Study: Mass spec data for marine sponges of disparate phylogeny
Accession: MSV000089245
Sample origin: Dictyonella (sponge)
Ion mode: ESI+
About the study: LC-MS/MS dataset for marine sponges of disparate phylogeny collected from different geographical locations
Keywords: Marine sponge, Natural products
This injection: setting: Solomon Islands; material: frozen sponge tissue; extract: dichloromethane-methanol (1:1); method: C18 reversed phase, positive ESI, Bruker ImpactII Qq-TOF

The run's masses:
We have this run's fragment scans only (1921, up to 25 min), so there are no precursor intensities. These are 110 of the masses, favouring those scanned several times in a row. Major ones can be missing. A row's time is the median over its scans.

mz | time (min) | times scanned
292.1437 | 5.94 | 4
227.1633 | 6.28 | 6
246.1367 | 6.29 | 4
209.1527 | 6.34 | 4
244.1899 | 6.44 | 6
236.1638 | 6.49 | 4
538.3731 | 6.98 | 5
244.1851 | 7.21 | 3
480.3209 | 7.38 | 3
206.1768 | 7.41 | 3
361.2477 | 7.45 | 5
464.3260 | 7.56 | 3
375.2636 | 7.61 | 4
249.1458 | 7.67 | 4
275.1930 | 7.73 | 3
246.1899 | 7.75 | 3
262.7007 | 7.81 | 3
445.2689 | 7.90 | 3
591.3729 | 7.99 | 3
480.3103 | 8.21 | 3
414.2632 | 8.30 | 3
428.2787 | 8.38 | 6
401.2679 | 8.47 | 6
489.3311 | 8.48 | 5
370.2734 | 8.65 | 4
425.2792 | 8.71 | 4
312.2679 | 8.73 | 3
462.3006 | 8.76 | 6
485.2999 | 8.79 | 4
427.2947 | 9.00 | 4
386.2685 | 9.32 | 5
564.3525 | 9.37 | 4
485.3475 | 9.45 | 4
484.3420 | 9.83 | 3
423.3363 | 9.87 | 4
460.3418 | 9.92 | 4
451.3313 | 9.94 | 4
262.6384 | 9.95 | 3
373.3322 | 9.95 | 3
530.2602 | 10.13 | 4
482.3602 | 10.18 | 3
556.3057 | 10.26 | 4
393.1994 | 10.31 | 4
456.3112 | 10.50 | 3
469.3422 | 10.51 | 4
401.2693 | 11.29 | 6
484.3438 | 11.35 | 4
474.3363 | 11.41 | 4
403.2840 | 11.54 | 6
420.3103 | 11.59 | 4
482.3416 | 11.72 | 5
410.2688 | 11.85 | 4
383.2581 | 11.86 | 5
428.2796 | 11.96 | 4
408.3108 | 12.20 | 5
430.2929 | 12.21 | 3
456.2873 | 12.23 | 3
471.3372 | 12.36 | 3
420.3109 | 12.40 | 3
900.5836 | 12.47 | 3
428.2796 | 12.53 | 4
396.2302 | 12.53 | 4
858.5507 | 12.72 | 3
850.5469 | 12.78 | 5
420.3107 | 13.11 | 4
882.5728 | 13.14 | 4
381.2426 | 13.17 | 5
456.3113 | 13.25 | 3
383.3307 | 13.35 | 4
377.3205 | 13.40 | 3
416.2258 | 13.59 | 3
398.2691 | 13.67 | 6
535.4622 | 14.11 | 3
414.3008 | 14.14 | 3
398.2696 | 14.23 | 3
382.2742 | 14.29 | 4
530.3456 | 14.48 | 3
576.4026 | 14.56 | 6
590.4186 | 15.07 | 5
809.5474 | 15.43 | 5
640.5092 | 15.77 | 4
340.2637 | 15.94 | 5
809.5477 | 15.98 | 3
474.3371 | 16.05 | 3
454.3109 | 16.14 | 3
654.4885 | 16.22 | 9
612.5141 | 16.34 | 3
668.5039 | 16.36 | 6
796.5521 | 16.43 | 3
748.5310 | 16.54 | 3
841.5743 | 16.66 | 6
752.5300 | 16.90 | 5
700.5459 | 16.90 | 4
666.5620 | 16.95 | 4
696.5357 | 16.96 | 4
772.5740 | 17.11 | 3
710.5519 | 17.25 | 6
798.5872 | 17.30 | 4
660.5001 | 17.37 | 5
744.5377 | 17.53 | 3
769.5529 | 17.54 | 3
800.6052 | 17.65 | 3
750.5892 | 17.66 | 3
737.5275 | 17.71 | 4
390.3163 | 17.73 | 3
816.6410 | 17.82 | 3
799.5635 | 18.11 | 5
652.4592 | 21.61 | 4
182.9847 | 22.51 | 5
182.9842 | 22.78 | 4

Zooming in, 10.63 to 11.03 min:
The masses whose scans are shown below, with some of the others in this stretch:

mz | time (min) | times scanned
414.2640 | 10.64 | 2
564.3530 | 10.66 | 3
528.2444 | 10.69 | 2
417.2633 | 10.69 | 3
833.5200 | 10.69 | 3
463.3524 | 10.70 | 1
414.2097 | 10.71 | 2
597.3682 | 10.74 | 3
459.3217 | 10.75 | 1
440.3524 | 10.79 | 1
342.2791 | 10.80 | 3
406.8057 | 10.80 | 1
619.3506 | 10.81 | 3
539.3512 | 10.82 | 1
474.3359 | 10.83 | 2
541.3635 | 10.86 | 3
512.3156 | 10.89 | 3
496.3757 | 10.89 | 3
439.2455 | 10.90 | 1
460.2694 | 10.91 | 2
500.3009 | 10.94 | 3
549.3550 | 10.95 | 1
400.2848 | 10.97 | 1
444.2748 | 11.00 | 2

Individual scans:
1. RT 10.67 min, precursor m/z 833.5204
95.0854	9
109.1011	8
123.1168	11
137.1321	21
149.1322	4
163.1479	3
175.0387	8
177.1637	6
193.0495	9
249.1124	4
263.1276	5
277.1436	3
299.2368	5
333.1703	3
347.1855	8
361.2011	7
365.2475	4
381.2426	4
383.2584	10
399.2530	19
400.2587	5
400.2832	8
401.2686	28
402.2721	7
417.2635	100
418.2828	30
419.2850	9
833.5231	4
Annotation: The ion at 417.2635 would be the monomer if this is a proton-bound dimer. Small ions: 109.1011 C8H13+, 95.0854 C7H11+.

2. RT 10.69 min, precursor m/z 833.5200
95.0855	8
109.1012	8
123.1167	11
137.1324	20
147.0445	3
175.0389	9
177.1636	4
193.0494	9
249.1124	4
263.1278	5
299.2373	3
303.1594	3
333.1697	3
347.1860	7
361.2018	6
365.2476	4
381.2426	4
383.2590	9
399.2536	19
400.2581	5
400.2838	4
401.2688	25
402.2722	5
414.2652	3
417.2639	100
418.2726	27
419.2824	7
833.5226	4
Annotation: The ion at 417.2639 would be the monomer if this is a proton-bound dimer. Small ions: 109.1012 C8H13+, 95.0855 C7H11+.

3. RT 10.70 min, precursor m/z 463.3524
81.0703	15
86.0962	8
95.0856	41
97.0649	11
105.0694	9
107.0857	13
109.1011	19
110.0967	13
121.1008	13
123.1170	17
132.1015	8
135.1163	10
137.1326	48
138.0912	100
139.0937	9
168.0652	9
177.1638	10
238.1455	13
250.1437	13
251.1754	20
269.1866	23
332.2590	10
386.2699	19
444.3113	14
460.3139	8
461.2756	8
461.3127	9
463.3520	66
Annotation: Tentative composition C27H47N2O4+. Estimated probability 0.74.
Assigned peaks:
  81.0703 C6H9+
  86.0962 C5H12N+
  95.0856 C7H11+
  97.0649 C6H9O+
  105.0694 C8H9+
  107.0857 C8H11+
  109.1011 C8H13+
  110.0967 C7H12N+
  132.1015 C6H14NO2+
  135.1163 C10H15+
  138.0912 C8H12NO+
  168.0652 C8H10NO3+
  177.1638 C13H21+
  238.1455 C13H20NO3+
  250.1437 C14H20NO3+
  251.1754 C14H23N2O2+
  269.1866 C14H25N2O3+ (loss of C13H22O)
  332.2590 C21H34NO2+ (loss of C6H13NO2)
  386.2699 C24H36NO3+
  463.3520 C27H47N2O4+ precursor

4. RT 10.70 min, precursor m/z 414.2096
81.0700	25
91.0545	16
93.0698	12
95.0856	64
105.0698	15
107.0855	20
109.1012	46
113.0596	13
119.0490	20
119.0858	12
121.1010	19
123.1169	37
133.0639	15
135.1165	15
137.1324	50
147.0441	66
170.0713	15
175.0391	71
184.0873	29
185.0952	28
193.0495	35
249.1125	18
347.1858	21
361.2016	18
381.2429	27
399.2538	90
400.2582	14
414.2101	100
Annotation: Small ions: 135.1165 C10H15+, 119.0858 C9H11+, 109.1012 C8H13+, 107.0855 C8H11+, 105.0698 C8H9+, 95.0856 C7H11+, 93.0698 C7H9+, 91.0545 C7H7+, 81.0700 C6H9+. Often a marker: 91.0545 (benzyl or tropylium); isomers are possible.

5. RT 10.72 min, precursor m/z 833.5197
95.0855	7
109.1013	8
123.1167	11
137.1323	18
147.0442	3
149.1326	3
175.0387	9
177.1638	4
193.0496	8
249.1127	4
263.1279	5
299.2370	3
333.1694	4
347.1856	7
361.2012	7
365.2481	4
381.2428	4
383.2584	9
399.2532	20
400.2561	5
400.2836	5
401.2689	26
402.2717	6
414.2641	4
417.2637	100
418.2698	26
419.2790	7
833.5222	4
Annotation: The ion at 417.2637 would be the monomer if this is a proton-bound dimer. Small ions: 109.1013 C8H13+, 95.0855 C7H11+.

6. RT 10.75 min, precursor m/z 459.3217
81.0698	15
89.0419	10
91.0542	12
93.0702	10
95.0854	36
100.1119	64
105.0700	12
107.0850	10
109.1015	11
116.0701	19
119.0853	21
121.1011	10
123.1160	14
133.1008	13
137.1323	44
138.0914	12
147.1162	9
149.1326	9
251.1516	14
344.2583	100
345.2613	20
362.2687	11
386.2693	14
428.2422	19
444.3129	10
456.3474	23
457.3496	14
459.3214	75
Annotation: Ion C27H43N2O4+, likely [M+H]+ of C27H42N2O4; structure open. Estimated probability 0.91.
Assigned peaks:
  81.0698 C6H9+
  91.0542 C7H7+
  93.0702 C7H9+
  95.0854 C7H11+
  100.1119 C6H14N+
  105.0700 C8H9+
  107.0850 C8H11+
  109.1015 C8H13+
  116.0701 C5H10NO2+
  119.0853 C9H11+
  133.1008 C10H13+
  138.0914 C8H12NO+
  147.1162 C11H15+
  149.1326 C11H17+
  344.2583 C22H34NO2+ (loss of C5H9NO2)
  362.2687 C22H36NO3+ (loss of C5H7NO)
  386.2693 C24H36NO3+ (loss of C3H7NO)
  459.3214 C27H43N2O4+ precursor

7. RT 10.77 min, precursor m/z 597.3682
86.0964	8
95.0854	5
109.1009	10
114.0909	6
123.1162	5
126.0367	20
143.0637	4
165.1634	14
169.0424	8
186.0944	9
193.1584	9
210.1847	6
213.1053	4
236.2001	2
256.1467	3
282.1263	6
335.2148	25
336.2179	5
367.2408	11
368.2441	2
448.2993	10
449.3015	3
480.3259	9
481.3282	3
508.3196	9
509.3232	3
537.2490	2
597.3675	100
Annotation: Ion C30H53N4O6S+, likely [M+H]+ of C30H52N4O6S; structure open. Estimated probability 0.82.
Candidates for C30H52N4O6S [M+H]+, with the chance of each:
  9% CCCC(CCC(C)C1OC(=O)C(C)NC(=O)C(C(C)C)N(C)C(=O)C2(C)CSC(=N2)C(C)NC(=O)C1(C)C)OC (in silico)
  5% CCCC(CCC(C)C1OC(=O)C(C)NC(=O)C(C(C)CC)NC(=O)C2(C)CSC(=N2)C(C)NC(=O)C1(C)C)OC (in silico)
  86% other
Assigned peaks:
  86.0964 C5H12N+
  95.0854 C7H11+
  109.1009 C8H13+
  114.0909 C6H12NO+
  126.0367 C6H8NS+
  143.0637 C6H11N2S+
  165.1634 C12H21+
  169.0424 C7H9N2OS+
  186.0944 C9H16NOS+
  193.1584 C13H21O+
  210.1847 C13H24NO+
  213.1053 C10H17N2OS+
  236.2001 C15H26NO+
  256.1467 C12H22N3OS+
  335.2148 C19H31N2OS+
  367.2408 C20H35N2O2S+
  508.3196 C27H46N3O4S+ (loss of C3H7NO2)
  597.3675 C30H53N4O6S+ precursor

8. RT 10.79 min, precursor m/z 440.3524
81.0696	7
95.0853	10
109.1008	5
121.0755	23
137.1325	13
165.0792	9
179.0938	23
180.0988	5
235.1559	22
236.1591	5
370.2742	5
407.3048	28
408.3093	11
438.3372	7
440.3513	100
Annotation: Small ions: 109.1008 C8H13+, 95.0853 C7H11+, 81.0696 C6H9+.

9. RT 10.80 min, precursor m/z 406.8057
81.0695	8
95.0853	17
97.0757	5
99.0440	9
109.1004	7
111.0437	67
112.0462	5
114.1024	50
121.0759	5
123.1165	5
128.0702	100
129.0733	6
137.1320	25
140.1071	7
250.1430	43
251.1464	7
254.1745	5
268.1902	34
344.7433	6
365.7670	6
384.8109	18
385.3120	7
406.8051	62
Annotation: Small ions: 95.0853 C7H11+, 81.0695 C6H9+.

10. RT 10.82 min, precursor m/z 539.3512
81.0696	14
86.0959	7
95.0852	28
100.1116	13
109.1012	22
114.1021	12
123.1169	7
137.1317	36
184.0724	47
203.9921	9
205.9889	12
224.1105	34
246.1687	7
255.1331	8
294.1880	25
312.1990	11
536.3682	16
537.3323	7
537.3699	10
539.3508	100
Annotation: Small ions: 109.1012 C8H13+, 100.1116 C6H14N+, 95.0852 C7H11+, 86.0959 C5H12N+, 81.0696 C6H9+.

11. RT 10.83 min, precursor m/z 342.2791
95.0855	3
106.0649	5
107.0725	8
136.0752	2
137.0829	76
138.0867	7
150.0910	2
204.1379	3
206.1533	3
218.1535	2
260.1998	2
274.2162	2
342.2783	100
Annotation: Candidate ion formulas, none certain: C23H36NO+ 0.69. If right, neutral C23H35NO, [M+H]+. Under C23H36NO+: assigned product ions: 206.1533 C13H20NO+, 106.0649 C7H8N+.

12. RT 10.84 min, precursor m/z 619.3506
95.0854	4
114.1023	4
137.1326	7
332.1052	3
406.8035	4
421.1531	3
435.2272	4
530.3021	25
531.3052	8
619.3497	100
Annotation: Appears at about the same time as scan 7, and the two masses fit one molecule, C30H52N4O6S, as [M+H]+ there and [M+Na]+ here. That would make the ion C30H52N4NaO6S+.
Assigned peaks:
  95.0854 C7H11+
  114.1023 C5H12N3+
  421.1531 C17H26N4NaO5S+ (loss of C13H26O)
  619.3497 C30H52N4NaO6S+ precursor

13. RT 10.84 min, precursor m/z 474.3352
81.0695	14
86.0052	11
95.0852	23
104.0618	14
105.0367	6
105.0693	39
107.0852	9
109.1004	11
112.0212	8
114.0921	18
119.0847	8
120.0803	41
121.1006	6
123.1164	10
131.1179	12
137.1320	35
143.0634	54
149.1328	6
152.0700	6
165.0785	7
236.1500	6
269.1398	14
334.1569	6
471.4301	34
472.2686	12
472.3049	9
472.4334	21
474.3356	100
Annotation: Small ions: 149.1328 C11H17+, 114.0921 C6H12NO+, 107.0852 C8H11+, 95.0852 C7H11+, 81.0695 C6H9+.

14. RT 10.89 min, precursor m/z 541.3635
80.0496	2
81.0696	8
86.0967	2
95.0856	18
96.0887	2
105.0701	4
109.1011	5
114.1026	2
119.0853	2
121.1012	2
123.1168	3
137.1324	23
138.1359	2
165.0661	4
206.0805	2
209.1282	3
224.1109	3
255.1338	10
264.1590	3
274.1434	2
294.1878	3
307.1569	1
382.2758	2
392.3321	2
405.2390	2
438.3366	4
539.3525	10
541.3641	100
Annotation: Tentative composition C32H49N2O5+. Estimated probability 0.51.
Assigned peaks:
  80.0496 C5H6N+
  81.0696 C6H9+
  86.0967 C5H12N+
  95.0856 C7H11+
  105.0701 C8H9+
  109.1011 C8H13+
  119.0853 C9H11+
  165.0661 C8H9N2O2+
  206.0805 C11H12NO3+
  209.1282 C11H17N2O2+
  255.1338 C12H19N2O4+
  264.1590 C15H22NO3+
  274.1434 C16H20NO3+
  382.2758 C25H36NO2+ (loss of C7H13NO3)
  392.3321 C28H42N+ (loss of C4H7NO5)
  405.2390 C22H33N2O5+ (loss of C10H16)
  438.3366 C29H44NO2+ (loss of C3H5NO3)
  541.3641 C32H49N2O5+ precursor

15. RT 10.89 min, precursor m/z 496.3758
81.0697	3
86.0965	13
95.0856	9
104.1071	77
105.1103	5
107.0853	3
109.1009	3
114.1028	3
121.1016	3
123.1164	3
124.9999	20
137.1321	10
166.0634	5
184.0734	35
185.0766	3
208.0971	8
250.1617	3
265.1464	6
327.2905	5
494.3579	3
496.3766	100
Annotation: Probably LPC O-17:0, C25H54NO6P, as [M+H]+. Estimated probability 0.76.
Assigned peaks:
  81.0697 C6H9+
  86.0965 C5H12N+
  95.0856 C7H11+
  104.1071 C5H14NO+
  109.1009 C8H13+
  124.9999 C2H6O4P+
  166.0634 C5H13NO3P+
  184.0734 C5H15NO4P+
  327.2905 C20H39O3+
  496.3766 C25H55NO6P+ precursor

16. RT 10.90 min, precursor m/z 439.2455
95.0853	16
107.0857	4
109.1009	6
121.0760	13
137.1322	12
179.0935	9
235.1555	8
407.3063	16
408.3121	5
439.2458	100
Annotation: Tentative composition C25H36NaO5+. This ion alone may not settle the call. Estimated probability 0.70.
Assigned peaks:
  95.0853 C7H11+
  107.0857 C8H11+
  109.1009 C8H13+
  235.1555 C11H23O5+
  439.2458 C25H36NaO5+ precursor

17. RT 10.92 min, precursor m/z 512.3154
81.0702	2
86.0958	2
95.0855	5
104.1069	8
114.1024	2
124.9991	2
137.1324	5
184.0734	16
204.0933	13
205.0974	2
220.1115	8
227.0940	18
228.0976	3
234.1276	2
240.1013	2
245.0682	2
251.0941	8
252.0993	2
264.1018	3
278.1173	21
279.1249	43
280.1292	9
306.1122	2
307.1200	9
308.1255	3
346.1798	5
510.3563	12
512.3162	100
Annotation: Small ions: 104.1069 C5H14NO+, 95.0855 C7H11+, 86.0958 C5H12N+. Often a marker: 104.1069 (choline); isomers are possible. Candidate ion formulas, none certain: C27H47NO6P+ 0.08.

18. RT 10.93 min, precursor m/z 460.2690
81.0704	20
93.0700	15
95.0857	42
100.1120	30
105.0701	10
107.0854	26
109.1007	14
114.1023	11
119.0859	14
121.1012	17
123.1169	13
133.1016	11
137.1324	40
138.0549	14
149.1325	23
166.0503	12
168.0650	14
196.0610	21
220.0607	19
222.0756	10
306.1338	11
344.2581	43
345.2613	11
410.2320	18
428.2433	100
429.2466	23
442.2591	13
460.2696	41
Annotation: Ion C26H38NO6+, likely [M+H]+ of C26H37NO6; structure open. Estimated probability 0.83.
Assigned peaks:
  81.0704 C6H9+
  93.0700 C7H9+
  95.0857 C7H11+
  100.1120 C6H14N+
  105.0701 C8H9+
  107.0854 C8H11+
  109.1007 C8H13+
  119.0859 C9H11+
  133.1016 C10H13+
  138.0549 C7H8NO2+
  149.1325 C11H17+
  166.0503 C8H8NO3+
  168.0650 C8H10NO3+
  196.0610 C9H10NO4+
  220.0607 C11H10NO4+
  222.0756 C11H12NO4+
  306.1338 C16H20NO5+ (loss of C10H18O)
  344.2581 C22H34NO2+ (loss of C4H4O4)
  410.2320 C25H32NO4+
  428.2433 C25H34NO5+ (loss of CH4O)
  442.2591 C26H36NO5+ (loss of H2O)
  460.2696 C26H38NO6+ precursor

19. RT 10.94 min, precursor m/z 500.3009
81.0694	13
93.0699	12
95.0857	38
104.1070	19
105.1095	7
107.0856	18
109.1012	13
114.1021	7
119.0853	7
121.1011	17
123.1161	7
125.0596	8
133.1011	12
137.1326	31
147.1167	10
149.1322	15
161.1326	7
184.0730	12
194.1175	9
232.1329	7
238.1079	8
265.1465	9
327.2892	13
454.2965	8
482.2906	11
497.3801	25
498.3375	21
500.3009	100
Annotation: Precursor loses H2O to 482.2906, CH2O2 to 454.2965. Small ions: 161.1326 C12H17+, 149.1322 C11H17+, 147.1167 C11H15+, 133.1011 C10H13+, 119.0853 C9H11+, 109.1012 C8H13+, 107.0856 C8H11+, 104.1070 C5H14NO+, 95.0857 C7H11+, 93.0699 C7H9+. Often a marker: 104.1070 (choline); isomers are possible.

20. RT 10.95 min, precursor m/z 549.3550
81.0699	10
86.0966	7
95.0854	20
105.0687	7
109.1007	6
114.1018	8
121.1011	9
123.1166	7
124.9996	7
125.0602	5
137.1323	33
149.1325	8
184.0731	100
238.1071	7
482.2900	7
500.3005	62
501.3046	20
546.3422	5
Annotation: Small ions: 149.1325 C11H17+, 114.1018 C5H12N3+, 95.0854 C7H11+, 86.0966 C5H12N+, 81.0699 C6H9+.

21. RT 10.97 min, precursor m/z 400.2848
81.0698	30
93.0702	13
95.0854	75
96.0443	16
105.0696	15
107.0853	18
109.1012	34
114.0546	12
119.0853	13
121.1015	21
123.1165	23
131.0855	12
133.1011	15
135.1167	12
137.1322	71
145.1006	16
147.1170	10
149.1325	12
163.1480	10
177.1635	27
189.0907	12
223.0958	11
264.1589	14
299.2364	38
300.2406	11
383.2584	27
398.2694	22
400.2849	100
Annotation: Tentative composition C25H38NO3+. Estimated probability 0.87.
Assigned peaks:
  81.0698 C6H9+
  93.0702 C7H9+
  95.0854 C7H11+
  96.0443 C5H6NO+
  105.0696 C8H9+
  107.0853 C8H11+
  109.1012 C8H13+
  114.0546 C5H8NO2+
  119.0853 C9H11+
  131.0855 C10H11+
  133.1011 C10H13+
  135.1167 C10H15+
  145.1006 C11H13+
  147.1170 C11H15+
  149.1325 C11H17+
  163.1480 C12H19+
  177.1635 C13H21+
  189.0907 C12H13O2+
  264.1589 C15H22NO3+ (loss of C10H16)
  299.2364 C21H31O+ (loss of C4H7NO2)
  383.2584 C25H35O3+ (loss of NH3)
  400.2849 C25H38NO3+ precursor

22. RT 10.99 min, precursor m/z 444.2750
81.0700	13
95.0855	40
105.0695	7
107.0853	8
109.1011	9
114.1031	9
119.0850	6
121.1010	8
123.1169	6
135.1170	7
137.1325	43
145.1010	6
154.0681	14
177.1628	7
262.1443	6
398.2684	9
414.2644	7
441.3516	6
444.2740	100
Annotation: Tentatively CC(C)C1=CC23CCC4C(C)(C(=O)O)CCCC4(C)C2CC1C1C(=O)N(CCO)C(=O)C13 or a related isomer (C26H37NO5, [M+H]+). Estimated probability 0.51.
Candidates for C26H37NO5 [M+H]+, with the chance of each:
  35% CC(C)C1=CC23CCC4C(C)(C(=O)O)CCCC4(C)C2CC1C1C(=O)N(CCO)C(=O)C13
  6% C=C1C(C)CCCC1(C)CCC(C)=CCC1=C(O)C(NC(C(=O)O)C(C)C)=CC(=O)C1=O
  4% Ascosetin, CC(=CC(=O)O)C1C(C)=CC2CC(C)CCC2C1(C)C(O)=C1C(=O)NC(CC(C)C)C1=O
  3% Pyrrolocin B, CC1=CC2CC(C)CCC2C(C)(C(O)=C2C(=O)NC(CO)C2=O)C1C=CC=CCC(C)O
  52% other
Assigned peaks:
  81.0700 C6H9+
  95.0855 C7H11+
  105.0695 C8H9+
  107.0853 C8H11+
  109.1011 C8H13+
  119.0850 C9H11+
  135.1170 C10H15+
  145.1010 C11H13+
  177.1628 C13H21+
  262.1443 C15H20NO3+ (loss of C11H18O2)
  398.2684 C25H36NO3+ (loss of CH2O2)
  414.2644 C25H36NO4+ (loss of CH2O)
  444.2740 C26H38NO5+ precursor

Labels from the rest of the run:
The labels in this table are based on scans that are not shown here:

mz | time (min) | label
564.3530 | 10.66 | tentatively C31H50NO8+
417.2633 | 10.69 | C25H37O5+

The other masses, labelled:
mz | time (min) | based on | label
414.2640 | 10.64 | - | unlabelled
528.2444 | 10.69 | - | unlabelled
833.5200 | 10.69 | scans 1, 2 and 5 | unlabelled
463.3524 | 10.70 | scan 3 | tentatively C27H47N2O4+
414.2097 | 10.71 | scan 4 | unlabelled
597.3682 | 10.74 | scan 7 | probably C30H52N4O6S [M+H]+
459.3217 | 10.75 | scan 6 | probably C27H42N2O4 [M+H]+
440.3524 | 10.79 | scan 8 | unlabelled
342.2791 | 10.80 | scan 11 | unlabelled
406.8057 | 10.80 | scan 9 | unlabelled
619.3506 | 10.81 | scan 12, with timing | probably [M+Na]+ of the molecule that gives 597.3682 (C30H52N4O6S)
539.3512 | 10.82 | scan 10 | unlabelled
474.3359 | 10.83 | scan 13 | unlabelled
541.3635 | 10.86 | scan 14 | tentatively C32H49N2O5+
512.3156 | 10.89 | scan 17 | unlabelled
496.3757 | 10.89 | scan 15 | likely LPC O-17:0, C25H54NO6P [M+H]+
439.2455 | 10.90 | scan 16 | tentatively C25H36NaO5+
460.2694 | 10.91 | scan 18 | probably C26H37NO6 [M+H]+
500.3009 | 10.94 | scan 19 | unlabelled
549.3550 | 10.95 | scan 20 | unlabelled
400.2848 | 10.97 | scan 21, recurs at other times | tentatively C25H38NO3+ (perhaps background, or a peak's tail)
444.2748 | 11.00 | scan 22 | tentatively CC(C)C1=CC23CCC4C(C)(C(=O)O)CCCC4(C)C2CC1C1C(=O)N(CCO)C(=O)C13 or an isomer, C26H37NO5 [M+H]+

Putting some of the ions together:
- At 10.74 min, 2 masses probably come from one molecule, C30H52N4O6S: 597.3682 [M+H]+ and 619.3506 [M+Na]+.